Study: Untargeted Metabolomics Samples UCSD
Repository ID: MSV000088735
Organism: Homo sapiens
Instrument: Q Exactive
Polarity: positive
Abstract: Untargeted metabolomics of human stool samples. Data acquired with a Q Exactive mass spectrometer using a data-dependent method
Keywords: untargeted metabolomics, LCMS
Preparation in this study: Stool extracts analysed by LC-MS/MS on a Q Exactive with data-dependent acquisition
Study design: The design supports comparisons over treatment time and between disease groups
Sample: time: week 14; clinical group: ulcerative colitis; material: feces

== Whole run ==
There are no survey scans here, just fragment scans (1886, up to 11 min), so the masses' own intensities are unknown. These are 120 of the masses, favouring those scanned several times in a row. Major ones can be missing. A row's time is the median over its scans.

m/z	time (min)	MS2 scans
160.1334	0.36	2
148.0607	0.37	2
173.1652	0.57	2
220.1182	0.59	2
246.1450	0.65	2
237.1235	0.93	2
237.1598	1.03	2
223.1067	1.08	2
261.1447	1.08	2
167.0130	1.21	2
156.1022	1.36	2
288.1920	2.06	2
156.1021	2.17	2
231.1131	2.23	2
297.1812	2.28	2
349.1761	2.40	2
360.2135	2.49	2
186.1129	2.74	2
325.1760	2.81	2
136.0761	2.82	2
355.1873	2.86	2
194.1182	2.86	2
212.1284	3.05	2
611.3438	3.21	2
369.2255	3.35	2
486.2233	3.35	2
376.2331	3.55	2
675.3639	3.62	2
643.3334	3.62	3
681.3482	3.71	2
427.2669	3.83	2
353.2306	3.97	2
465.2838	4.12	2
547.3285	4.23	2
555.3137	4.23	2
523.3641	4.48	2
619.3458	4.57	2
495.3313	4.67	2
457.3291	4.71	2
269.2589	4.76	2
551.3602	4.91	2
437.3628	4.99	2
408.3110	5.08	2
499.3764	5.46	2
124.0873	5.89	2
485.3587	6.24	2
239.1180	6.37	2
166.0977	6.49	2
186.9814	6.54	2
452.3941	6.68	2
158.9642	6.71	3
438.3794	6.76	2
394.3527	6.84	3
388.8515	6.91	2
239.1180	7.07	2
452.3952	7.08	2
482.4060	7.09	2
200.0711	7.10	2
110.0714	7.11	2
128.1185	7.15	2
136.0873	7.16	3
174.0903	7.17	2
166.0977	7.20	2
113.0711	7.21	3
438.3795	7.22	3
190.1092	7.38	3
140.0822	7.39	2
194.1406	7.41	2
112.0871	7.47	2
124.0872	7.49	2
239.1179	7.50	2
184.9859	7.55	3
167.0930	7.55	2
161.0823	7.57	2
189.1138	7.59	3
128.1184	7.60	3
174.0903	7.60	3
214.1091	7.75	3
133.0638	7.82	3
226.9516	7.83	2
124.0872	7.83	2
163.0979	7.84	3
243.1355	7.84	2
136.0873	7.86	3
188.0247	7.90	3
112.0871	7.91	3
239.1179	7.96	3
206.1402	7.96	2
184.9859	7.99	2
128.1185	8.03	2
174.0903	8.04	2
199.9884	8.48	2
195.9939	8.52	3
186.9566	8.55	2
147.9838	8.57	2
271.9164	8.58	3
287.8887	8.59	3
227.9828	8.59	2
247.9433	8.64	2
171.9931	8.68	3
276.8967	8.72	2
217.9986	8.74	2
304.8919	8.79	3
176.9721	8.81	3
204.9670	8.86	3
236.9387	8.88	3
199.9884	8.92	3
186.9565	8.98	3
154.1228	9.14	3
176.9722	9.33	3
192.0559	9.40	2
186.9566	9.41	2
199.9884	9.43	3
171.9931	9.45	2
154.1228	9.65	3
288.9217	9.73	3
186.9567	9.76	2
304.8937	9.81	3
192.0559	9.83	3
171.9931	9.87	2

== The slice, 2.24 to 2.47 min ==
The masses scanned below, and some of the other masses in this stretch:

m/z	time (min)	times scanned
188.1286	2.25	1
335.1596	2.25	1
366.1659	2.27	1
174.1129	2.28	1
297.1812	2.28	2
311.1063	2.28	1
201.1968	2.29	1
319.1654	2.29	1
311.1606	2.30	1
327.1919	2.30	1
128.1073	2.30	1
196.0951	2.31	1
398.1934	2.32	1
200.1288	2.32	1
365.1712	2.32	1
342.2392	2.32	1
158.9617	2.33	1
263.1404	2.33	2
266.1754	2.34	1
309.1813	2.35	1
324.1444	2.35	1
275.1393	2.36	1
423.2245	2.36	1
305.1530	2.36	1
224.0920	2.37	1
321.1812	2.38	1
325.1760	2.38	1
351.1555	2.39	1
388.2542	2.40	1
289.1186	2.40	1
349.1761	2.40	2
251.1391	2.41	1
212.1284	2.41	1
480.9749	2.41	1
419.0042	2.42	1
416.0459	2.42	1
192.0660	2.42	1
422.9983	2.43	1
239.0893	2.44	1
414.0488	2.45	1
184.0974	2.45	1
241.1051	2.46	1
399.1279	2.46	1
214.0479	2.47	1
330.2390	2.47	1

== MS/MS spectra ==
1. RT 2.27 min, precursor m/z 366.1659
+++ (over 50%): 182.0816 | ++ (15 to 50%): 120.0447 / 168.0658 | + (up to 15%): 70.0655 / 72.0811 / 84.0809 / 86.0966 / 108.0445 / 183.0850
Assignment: Ion C17H24N3O6+, likely [M+H]+ of C17H23N3O6; structure open. Confidence 0.92. Class: Carboxylic acids and derivatives.
Fragment ions:
  70.0655 C4H8N+
  84.0809 C5H10N+
  86.0966 C5H12N+
  108.0445 C6H6NO+
  120.0447 C7H6NO+
  168.0658 C8H10NO3+
  182.0816 C9H12NO3+

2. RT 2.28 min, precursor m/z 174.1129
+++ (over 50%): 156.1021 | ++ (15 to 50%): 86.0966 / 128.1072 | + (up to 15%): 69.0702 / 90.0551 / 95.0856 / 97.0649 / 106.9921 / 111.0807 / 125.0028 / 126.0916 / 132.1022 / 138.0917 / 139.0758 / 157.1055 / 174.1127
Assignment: Ion C8H16NO3+, likely [M+H]+ of C8H15NO3; structure open. Confidence 0.96.
Fragment ions:
  69.0702 C5H9+
  86.0966 C5H12N+
  90.0551 C3H8NO2+
  95.0856 C7H11+
  97.0649 C6H9O+
  128.1072 C7H14NO+
  132.1022 C6H14NO2+
  138.0917 C8H12NO+
  139.0758 C8H11O2+
  156.1021 C8H14NO2+
  174.1127 C8H16NO3+ precursor
Candidates for C8H15NO3 [M+H]+, with the chance of each:
  N-acetyl-l-leucine, CC(=O)NC(CC(C)C)C(=O)O (0.08)
  acetyl (2S,3S)-2-amino-3-methylpentanoate, CCC(C)C(N)C(=O)OC(C)=O (0.04)
  N-Acetyl-allo-isoleucine, CCC(C)C(NC(C)=O)C(=O)O (0.04)
  N-acetyl-d-norleucine, CCCCC(NC(C)=O)C(=O)O (0.03)
  none of these (0.81)

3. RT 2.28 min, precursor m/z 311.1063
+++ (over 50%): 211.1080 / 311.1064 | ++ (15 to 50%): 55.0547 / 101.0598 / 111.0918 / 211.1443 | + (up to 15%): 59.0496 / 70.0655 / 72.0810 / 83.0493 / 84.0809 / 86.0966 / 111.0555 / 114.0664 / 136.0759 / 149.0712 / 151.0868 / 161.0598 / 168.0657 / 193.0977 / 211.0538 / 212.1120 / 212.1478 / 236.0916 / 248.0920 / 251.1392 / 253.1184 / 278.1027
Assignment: Ranked ion formulas (unconfirmed): C14H19N2O4S+ 0.61. Top candidate: [M+H]+ of C14H18N2O4S. If C14H19N2O4S+: assigned ions: 251.1392 C13H19N2O3+, 248.0920 C13H14NO4+, 211.1443 C11H19N2O2+, 211.1080 C10H15N2O3+, 211.0538 C9H11N2O2S+, 193.0977 C10H13N2O2+, 168.0657 C8H10NO3+, 161.0598 C10H9O2+, 151.0868 C8H11N2O+, 149.0712 C8H9N2O+, 111.0918 C6H11N2+, 111.0555 C5H7N2O+, 101.0598 C5H9O2+, 86.0966 C5H12N+, 84.0809 C5H10N+, 83.0493 C5H7O+, 70.0655 C4H8N+, 59.0496 C3H7O+, 55.0547 C4H7+. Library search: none.

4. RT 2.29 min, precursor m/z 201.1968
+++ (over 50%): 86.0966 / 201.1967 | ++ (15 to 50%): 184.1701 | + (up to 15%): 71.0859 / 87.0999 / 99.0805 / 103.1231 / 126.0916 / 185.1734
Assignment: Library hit: CCCCCC(=O)NCCCCCN; C11H24N2O; [M+H]+.
Fragment ions:
  71.0859 C5H11+ (piece *CCCCC)
  86.0966 C5H12N+ (piece *CCCCCN)
  99.0805 C6H11O+ (piece *C(=O)CCCCC)
  103.1231 C5H15N2+ (piece *NCCCCCN)
  184.1701 C11H22NO+
  201.1967 C11H25N2O+ precursor

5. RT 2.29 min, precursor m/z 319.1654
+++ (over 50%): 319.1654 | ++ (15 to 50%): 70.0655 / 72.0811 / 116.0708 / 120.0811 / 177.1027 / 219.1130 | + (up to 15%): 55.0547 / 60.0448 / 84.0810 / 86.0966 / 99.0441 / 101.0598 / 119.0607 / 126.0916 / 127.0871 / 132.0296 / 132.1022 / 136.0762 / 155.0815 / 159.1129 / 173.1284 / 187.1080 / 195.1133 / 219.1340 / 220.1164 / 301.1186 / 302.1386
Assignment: Ion C17H23N2O4+, likely [M+H]+ of C17H22N2O4; structure open. This scan alone may not settle the call. Confidence 0.73.
Fragment ions:
  55.0547 C4H7+
  60.0448 C2H6NO+
  70.0655 C4H8N+
  72.0811 C4H10N+
  84.0810 C5H10N+
  86.0966 C5H12N+
  99.0441 C5H7O2+
  101.0598 C5H9O2+
  116.0708 C5H10NO2+
  119.0607 C7H7N2+
  120.0811 C8H10N+
  126.0916 C7H12NO+
  127.0871 C6H11N2O+
  132.0296 C4H6NO4+
  132.1022 C6H14NO2+
  136.0762 C8H10NO+
  155.0815 C7H11N2O2+
  159.1129 C7H15N2O2+
  173.1284 C8H17N2O2+
  177.1027 C10H13N2O+
  187.1080 C8H15N2O3+
  195.1133 C10H15N2O2+
  219.1130 C12H15N2O2+
  219.1340 C9H19N2O4+
  302.1386 C17H20NO4+
  319.1654 C17H23N2O4+ precursor

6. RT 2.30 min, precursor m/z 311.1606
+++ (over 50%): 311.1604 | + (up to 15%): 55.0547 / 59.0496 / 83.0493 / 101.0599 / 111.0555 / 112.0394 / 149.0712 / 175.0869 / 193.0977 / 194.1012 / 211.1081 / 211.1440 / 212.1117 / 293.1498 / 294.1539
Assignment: Ion formula probably C15H23N2O5+. Confidence 0.68.
Fragment ions:
  55.0547 C4H7+
  59.0496 C3H7O+
  83.0493 C5H7O+
  101.0599 C5H9O2+
  111.0555 C5H7N2O+
  112.0394 C5H6NO2+
  149.0712 C8H9N2O+
  175.0869 C10H11N2O+
  193.0977 C10H13N2O2+
  211.1081 C10H15N2O3+
  211.1440 C11H19N2O2+
  293.1498 C15H21N2O4+
  311.1604 C15H23N2O5+ precursor
Candidates for C15H22N2O5 [M+H]+, with the chance of each:
  5-[[3-(4-carboxybutoxy)-2-pyridinyl]amino]pentanoic acid, O=C(O)CCCCNc1ncccc1OCCCCC(=O)O (0.31)
  O=C(O)CCCCN(CCCCC(=O)O)c1ncccc1O (in silico) (0.03)
  none of these (0.66)

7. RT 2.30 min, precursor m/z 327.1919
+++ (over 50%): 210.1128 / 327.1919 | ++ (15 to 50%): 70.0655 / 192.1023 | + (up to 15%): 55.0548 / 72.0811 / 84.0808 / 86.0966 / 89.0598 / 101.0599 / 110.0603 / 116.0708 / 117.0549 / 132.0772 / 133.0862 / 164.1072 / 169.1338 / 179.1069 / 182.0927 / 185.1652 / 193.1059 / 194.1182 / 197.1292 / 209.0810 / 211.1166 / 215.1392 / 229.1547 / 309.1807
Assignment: Ion C16H27N2O5+, likely [M+H]+ of C16H26N2O5; structure open. Confidence 0.97. Class: Carboxylic acids and derivatives.
Fragment ions:
  55.0548 C4H7+
  70.0655 C4H8N+
  72.0811 C4H10N+
  84.0808 C5H10N+
  86.0966 C5H12N+
  89.0598 C4H9O2+
  101.0599 C5H9O2+
  110.0603 C6H8NO+
  116.0708 C5H10NO2+
  117.0549 C5H9O3+
  133.0862 C6H13O3+
  164.1072 C10H14NO+
  169.1338 C9H17N2O+
  179.1069 C11H15O2+
  185.1652 C10H21N2O+
  192.1023 C11H14NO2+
  194.1182 C11H16NO2+
  197.1292 C10H17N2O2+
  209.0810 C11H13O4+
  210.1128 C11H16NO3+
  215.1392 C10H19N2O3+
  229.1547 C11H21N2O3+
  309.1807 C16H25N2O4+
  327.1919 C16H27N2O5+ precursor

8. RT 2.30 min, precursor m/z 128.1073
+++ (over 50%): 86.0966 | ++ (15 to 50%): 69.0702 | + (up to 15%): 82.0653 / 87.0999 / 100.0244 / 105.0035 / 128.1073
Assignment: The ion is C7H14NO+. Confidence 0.99.
Fragment ions:
  69.0702 C5H9+
  82.0653 C5H8N+
  86.0966 C5H12N+
  128.1073 C7H14NO+ precursor
Candidates for C7H13NO [M+H]+, with the chance of each:
  N-pent-4-enylacetamide, C=CCCCNC(C)=O (0.16)
  N-[(E)-pent-2-en-2-yl]acetamide, CCC=C(C)NC(C)=O (0.03)
  none of these (0.81)

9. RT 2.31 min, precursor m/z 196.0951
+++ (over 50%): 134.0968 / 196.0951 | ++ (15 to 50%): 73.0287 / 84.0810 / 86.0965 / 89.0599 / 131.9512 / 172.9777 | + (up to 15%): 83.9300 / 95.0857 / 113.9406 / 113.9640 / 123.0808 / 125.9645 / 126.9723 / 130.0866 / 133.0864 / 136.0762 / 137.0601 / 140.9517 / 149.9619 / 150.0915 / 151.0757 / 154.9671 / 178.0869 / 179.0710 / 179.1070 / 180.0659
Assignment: Elutes with scan 2, and the two masses fit one molecule, C8H15NO3, as [M+H]+ there and [M+Na]+ here. That would make the ion C8H15NNaO3+.

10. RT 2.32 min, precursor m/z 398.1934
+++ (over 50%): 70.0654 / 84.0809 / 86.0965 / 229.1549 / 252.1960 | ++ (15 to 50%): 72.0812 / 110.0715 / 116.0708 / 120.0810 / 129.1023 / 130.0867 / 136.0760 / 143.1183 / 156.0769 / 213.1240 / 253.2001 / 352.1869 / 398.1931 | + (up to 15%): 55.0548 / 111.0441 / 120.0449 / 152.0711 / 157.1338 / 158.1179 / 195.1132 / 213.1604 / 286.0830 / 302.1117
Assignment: Neutral losses: C8H13NO5 to 195.1132. Fragments with one fitting formula: 158.1179 C8H16NO2+, 157.1338 C8H17N2O+, 156.0769 C6H10N3O2+, 152.0711 C8H10NO2+, 143.1183 C7H15N2O+, 136.0760 C8H10NO+, 130.0867 C6H12NO2+, 129.1023 C6H13N2O+, 120.0810 C8H10N+, 116.0708 C5H10NO2+, 111.0441 C6H7O2+, 110.0715 C5H8N3+, 86.0965 C5H12N+, 84.0809 C5H10N+, 72.0812 C4H10N+, 70.0654 C4H8N+, 55.0548 C4H7+. Commonly read as 136.0760 (tyrosine immonium), 120.0810 (phenylalanine immonium), 110.0715 (histidine immonium), though other structures fit. Ranked ion formulas (unconfirmed): C18H28N3O7+ 0.33. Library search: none.

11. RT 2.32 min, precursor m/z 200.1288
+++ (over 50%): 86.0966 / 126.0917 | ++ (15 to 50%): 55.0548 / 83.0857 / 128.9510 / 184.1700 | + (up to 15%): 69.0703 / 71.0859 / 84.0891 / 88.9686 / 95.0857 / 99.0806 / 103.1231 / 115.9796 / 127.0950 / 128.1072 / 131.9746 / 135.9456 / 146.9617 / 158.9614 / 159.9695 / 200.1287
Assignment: The ion is C10H18NO3+. Confidence 0.97.
Fragment ions:
  55.0548 C4H7+
  71.0859 C5H11+
  83.0857 C6H11+
  86.0966 C5H12N+
  99.0806 C6H11O+
  126.0917 C7H12NO+
  200.1287 C10H18NO3+ precursor

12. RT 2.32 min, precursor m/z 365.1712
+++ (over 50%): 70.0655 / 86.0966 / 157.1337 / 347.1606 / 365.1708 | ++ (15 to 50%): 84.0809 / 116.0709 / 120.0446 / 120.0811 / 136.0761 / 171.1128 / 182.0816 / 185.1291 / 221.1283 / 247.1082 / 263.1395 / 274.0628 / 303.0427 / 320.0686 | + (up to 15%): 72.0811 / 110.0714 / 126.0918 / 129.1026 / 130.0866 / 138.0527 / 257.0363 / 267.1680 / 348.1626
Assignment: Ion C18H25N2O6+, likely [M+H]+ of C18H24N2O6; structure open. Confidence 0.78. Class: Carboxylic acids and derivatives.
Fragment ions:
  70.0655 C4H8N+
  72.0811 C4H10N+
  84.0809 C5H10N+
  86.0966 C5H12N+
  116.0709 C5H10NO2+
  120.0446 C7H6NO+
  120.0811 C8H10N+
  126.0918 C7H12NO+
  129.1026 C6H13N2O+
  130.0866 C6H12NO2+
  136.0761 C8H10NO+
  157.1337 C8H17N2O+
  171.1128 C8H15N2O2+
  182.0816 C9H12NO3+
  185.1291 C9H17N2O2+
  221.1283 C12H17N2O2+
  247.1082 C13H15N2O3+
  263.1395 C14H19N2O3+
  347.1606 C18H23N2O5+
  365.1708 C18H25N2O6+ precursor

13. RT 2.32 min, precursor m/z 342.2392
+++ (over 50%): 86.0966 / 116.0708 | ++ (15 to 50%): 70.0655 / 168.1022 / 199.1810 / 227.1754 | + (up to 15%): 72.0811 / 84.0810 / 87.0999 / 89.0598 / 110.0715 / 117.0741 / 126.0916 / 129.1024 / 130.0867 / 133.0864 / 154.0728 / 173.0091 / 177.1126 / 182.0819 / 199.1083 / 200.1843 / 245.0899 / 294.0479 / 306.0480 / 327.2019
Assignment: Tentatively Ile-Ile-Pro, CCC(C)C(N)C(=O)NC(C(=O)N1CCCC1C(=O)O)C(C)CC or a related isomer (C17H31N3O4, [M+H]+). Confidence 0.52.
Fragment ions:
  70.0655 C4H8N+
  72.0811 C4H10N+
  84.0810 C5H10N+
  86.0966 C5H12N+
  110.0715 C5H8N3+
  116.0708 C5H10NO2+
  126.0916 C7H12NO+
  129.1024 C6H13N2O+
  130.0867 C6H12NO2+
  168.1022 C9H14NO2+
  199.1083 C9H15N2O3+
  199.1810 C11H23N2O+
  227.1754 C12H23N2O2+
Candidates for C17H31N3O4 [M+H]+, with the chance of each:
  Ile-Ile-Pro, CCC(C)C(N)C(=O)NC(C(=O)N1CCCC1C(=O)O)C(C)CC (0.24)
  Ile-Leu-Pro, CCC(C)C(N)C(=O)NC(CC(C)C)C(=O)N1CCCC1C(=O)O (0.08)
  Leu-Ile-Pro, CCC(C)C(NC(=O)C(N)CC(C)C)C(=O)N1CCCC1C(=O)O (0.05)
  Leu-Leu-Pro, CC(C)CC(N)C(=O)NC(CC(C)C)C(=O)N1CCCC1C(=O)O (0.05)
  none of these (0.58)

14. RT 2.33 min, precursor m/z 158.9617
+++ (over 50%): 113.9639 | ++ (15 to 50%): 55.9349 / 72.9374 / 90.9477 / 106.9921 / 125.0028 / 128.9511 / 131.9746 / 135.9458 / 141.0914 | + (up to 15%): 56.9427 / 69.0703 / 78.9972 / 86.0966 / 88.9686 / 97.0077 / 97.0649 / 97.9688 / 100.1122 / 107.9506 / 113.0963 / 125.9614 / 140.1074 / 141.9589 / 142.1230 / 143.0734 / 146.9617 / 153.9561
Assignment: Likely salt cluster ion. Confidence 0.80.

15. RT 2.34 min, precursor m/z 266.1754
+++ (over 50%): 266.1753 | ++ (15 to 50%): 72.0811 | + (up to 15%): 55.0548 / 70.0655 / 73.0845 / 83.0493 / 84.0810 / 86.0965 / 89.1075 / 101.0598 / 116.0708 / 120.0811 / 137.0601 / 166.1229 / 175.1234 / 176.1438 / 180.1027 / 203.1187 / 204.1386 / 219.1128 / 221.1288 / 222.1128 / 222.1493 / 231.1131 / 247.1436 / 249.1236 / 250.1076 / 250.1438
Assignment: Ion C15H24NO3+, likely [M+H]+ of C15H23NO3; structure open. Confidence 0.72.
Fragment ions:
  55.0548 C4H7+
  70.0655 C4H8N+
  72.0811 C4H10N+
  83.0493 C5H7O+
  84.0810 C5H10N+
  86.0965 C5H12N+
  101.0598 C5H9O2+
  116.0708 C5H10NO2+
  120.0811 C8H10N+
  137.0601 C8H9O2+
  166.1229 C10H16NO+
  176.1438 C12H18N+
  180.1027 C10H14NO2+
  204.1386 C13H18NO+
  222.1128 C12H16NO3+
  222.1493 C13H20NO2+
  250.1438 C14H20NO3+
  266.1753 C15H24NO3+ precursor
Candidates for C15H23NO3 [M+H]+, with the chance of each:
  oxprenolol, C=CCOc1ccccc1OCC(O)CNC(C)C (0.21)
  none of these (0.79)

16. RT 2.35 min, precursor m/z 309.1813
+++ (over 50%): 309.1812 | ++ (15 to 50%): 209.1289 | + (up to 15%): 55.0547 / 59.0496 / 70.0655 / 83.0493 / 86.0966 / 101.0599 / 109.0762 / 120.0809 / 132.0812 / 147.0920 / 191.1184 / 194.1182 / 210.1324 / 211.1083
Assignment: Elutes with scan 7, and the two masses fit one molecule, C16H26N2O5, as [M+H]+ there and [M+H-H2O]+ here. The ion is then C16H25N2O4+.
Fragment ions:
  55.0547 C4H7+
  83.0493 C5H7O+
  101.0599 C5H9O2+
  109.0762 C6H9N2+
  132.0812 C9H10N+
  147.0920 C9H11N2+
  194.1182 C11H16NO2+
  209.1289 C11H17N2O2+
  309.1812 C16H25N2O4+ precursor
Candidates for C16H24N2O4 [M+H]+, with the chance of each:
  COc1cc(CCC(=O)NCCCCNC(C)=O)ccc1O (in silico) (0.18)
  none of these (0.82)

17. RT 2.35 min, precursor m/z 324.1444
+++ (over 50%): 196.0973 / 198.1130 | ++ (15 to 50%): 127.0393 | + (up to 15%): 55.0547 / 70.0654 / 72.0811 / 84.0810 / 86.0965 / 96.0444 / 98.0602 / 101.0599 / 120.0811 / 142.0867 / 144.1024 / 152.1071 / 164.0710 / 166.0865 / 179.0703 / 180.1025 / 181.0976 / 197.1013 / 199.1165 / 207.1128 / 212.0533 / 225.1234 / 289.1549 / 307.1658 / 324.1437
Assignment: Ion C16H22NO6+, likely [M+H]+ of C16H21NO6; structure open. This scan alone may not settle the call. Confidence 0.71.
Fragment ions:
  55.0547 C4H7+
  70.0654 C4H8N+
  84.0810 C5H10N+
  86.0965 C5H12N+
  96.0444 C5H6NO+
  98.0602 C5H8NO+
  101.0599 C5H9O2+
  127.0393 C6H7O3+
  144.1024 C7H14NO2+
  152.1071 C9H14NO+
  196.0973 C10H14NO3+
  198.1130 C10H16NO3+
  324.1437 C16H22NO6+ precursor

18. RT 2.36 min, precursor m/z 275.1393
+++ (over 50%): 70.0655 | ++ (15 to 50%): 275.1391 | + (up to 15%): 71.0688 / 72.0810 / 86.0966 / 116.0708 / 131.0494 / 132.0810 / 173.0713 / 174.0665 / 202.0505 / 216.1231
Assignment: Ion C15H19N2O3+, likely [M+H]+ of C15H18N2O3; structure open. Confidence 0.84. Class: Carboxylic acids and derivatives.
Fragment ions:
  70.0655 C4H8N+
  86.0966 C5H12N+
  116.0708 C5H10NO2+
  131.0494 C9H7O+
  173.0713 C10H9N2O+
  275.1391 C15H19N2O3+ precursor
Candidates for C15H18N2O3 [M+H]+, with the chance of each:
  O=C(O)C1Cc2ccccc2CN1C(=O)C1CCCN1 (0.15)
  O=C(O)C1CN(C(=O)C2CCCN2)Cc2ccccc21 (0.03)
  none of these (0.82)

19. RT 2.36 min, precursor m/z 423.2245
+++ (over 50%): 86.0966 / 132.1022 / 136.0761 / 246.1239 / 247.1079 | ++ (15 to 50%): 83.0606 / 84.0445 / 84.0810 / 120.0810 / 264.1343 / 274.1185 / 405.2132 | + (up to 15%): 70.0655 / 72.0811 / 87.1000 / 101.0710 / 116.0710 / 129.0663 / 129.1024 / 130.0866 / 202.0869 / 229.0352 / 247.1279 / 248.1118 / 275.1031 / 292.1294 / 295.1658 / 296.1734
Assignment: Ion C20H31N4O6+, likely [M+H]+ of C20H30N4O6; structure open. Confidence 0.99.
Fragment ions:
  70.0655 C4H8N+
  72.0811 C4H10N+
  83.0606 C4H7N2+
  84.0445 C4H6NO+
  84.0810 C5H10N+
  86.0966 C5H12N+
  101.0710 C4H9N2O+
  116.0710 C5H10NO2+
  120.0810 C8H10N+
  129.0663 C5H9N2O2+
  129.1024 C6H13N2O+
  130.0866 C6H12NO2+
  132.1022 C6H14NO2+
  136.0761 C8H10NO+
  202.0869 C12H12NO2+
  246.1239 C13H16N3O2+
  247.1079 C13H15N2O3+
  264.1343 C13H18N3O3+
  274.1185 C14H16N3O3+
  275.1031 C14H15N2O4+
  292.1294 C14H18N3O4+
  295.1658 C15H23N2O4+
  405.2132 C20H29N4O5+
Candidates for C20H30N4O6 [M+H]+, with the chance of each:
  Gln-Tyr-Leu, CC(C)CC(NC(=O)C(Cc1ccc(O)cc1)NC(=O)C(N)CCC(N)=O)C(=O)O (0.17)
  Gln-Tyr-Ile, CCC(C)C(NC(=O)C(Cc1ccc(O)cc1)NC(=O)C(N)CCC(N)=O)C(=O)O (0.14)
  none of these (0.69)

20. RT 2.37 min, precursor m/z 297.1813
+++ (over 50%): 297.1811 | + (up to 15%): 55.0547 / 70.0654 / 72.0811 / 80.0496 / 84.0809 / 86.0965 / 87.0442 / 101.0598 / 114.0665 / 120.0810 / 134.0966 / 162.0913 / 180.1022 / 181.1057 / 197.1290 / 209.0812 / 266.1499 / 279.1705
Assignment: Ion formula probably C15H25N2O4+. This ion alone may not settle the call. Confidence 0.69.
Fragment ions:
  55.0547 C4H7+
  70.0654 C4H8N+
  72.0811 C4H10N+
  80.0496 C5H6N+
  84.0809 C5H10N+
  86.0965 C5H12N+
  87.0442 C4H7O2+
  101.0598 C5H9O2+
  120.0810 C8H10N+
  162.0913 C10H12NO+
  180.1022 C10H14NO2+
  197.1290 C10H17N2O2+
  209.0812 C11H13O4+
  279.1705 C15H23N2O3+
  297.1811 C15H25N2O4+ precursor

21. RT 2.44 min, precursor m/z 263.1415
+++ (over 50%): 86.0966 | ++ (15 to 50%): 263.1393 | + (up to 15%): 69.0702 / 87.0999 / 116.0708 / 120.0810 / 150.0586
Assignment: [M+H]+, C11H22N2O3S, CCC(C)C(N)C(=O)NC(CCSC)C(=O)O, H-Ile-Met-OH [level 2] Ambiguous: Leu-met (CSCCC(NC(=O)C(N)CC(C)C)C(=O)O) fits too.
Fragment ions:
  69.0702 C5H9+
  86.0966 C5H12N+
  120.0810 C8H10N+
  150.0586 C5H12NO2S+

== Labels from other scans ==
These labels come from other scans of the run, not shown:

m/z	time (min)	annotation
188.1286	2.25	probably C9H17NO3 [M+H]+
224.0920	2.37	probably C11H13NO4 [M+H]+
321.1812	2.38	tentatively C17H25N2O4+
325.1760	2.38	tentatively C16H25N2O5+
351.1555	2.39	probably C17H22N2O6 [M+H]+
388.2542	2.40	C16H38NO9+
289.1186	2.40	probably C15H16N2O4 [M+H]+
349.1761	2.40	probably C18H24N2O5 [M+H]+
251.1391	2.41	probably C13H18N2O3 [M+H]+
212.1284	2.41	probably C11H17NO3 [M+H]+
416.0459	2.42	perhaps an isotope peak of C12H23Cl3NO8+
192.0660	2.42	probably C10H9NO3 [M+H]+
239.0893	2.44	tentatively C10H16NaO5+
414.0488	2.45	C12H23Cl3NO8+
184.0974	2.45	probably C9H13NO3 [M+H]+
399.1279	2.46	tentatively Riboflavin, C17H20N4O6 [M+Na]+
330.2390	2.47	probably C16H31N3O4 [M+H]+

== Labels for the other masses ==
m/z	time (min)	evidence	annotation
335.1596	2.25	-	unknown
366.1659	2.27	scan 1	probably C17H23N3O6 [M+H]+
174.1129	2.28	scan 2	probably C8H15NO3 [M+H]+
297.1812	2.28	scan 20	tentatively C15H25N2O4+
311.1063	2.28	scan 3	unknown
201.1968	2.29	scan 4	putatively CCCCCC(=O)NCCCCCN, C11H24N2O [M+H]+
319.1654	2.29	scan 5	probably C17H22N2O4 [M+H]+
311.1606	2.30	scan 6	tentatively C15H23N2O5+
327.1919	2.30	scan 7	probably C16H26N2O5 [M+H]+
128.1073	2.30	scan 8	C7H14NO+
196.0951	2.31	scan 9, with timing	probably [M+Na]+ of the molecule that gives 174.1129 (C8H15NO3)
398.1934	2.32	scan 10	unknown
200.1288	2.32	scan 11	C10H18NO3+
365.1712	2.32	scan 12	probably C18H24N2O6 [M+H]+
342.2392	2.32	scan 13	tentatively Ile-Ile-Pro or an isomer, C17H31N3O4 [M+H]+
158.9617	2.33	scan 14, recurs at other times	probably a salt cluster ion (perhaps background, or a peak's tail)
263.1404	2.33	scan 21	putatively H-Ile-Met-OH or an isomer, C11H22N2O3S [M+H]+
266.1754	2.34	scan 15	probably C15H23NO3 [M+H]+
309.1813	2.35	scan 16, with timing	probably [M+H-H2O]+ of the molecule that gives 327.1919 (C16H26N2O5)
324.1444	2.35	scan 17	probably C16H21NO6 [M+H]+
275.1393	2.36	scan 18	probably C15H18N2O3 [M+H]+
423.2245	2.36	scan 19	probably C20H30N4O6 [M+H]+
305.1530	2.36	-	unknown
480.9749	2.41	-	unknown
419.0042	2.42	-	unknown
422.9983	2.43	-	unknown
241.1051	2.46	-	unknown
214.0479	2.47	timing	probably [M+Na]+ of the molecule that gives 192.0660 (C10H9NO3)

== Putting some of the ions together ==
- At 2.28 min, 2 masses probably come from one molecule, C8H15NO3: 174.1129 [M+H]+ and 196.0951 [M+Na]+.
- At 2.30 min, 2 masses probably come from one molecule, C16H26N2O5: 327.1919 [M+H]+ and 309.1813 [M+H-H2O]+.
- At 2.42 min, 2 masses probably come from one molecule, C10H9NO3: 192.0660 [M+H]+ and 214.0479 [M+Na]+.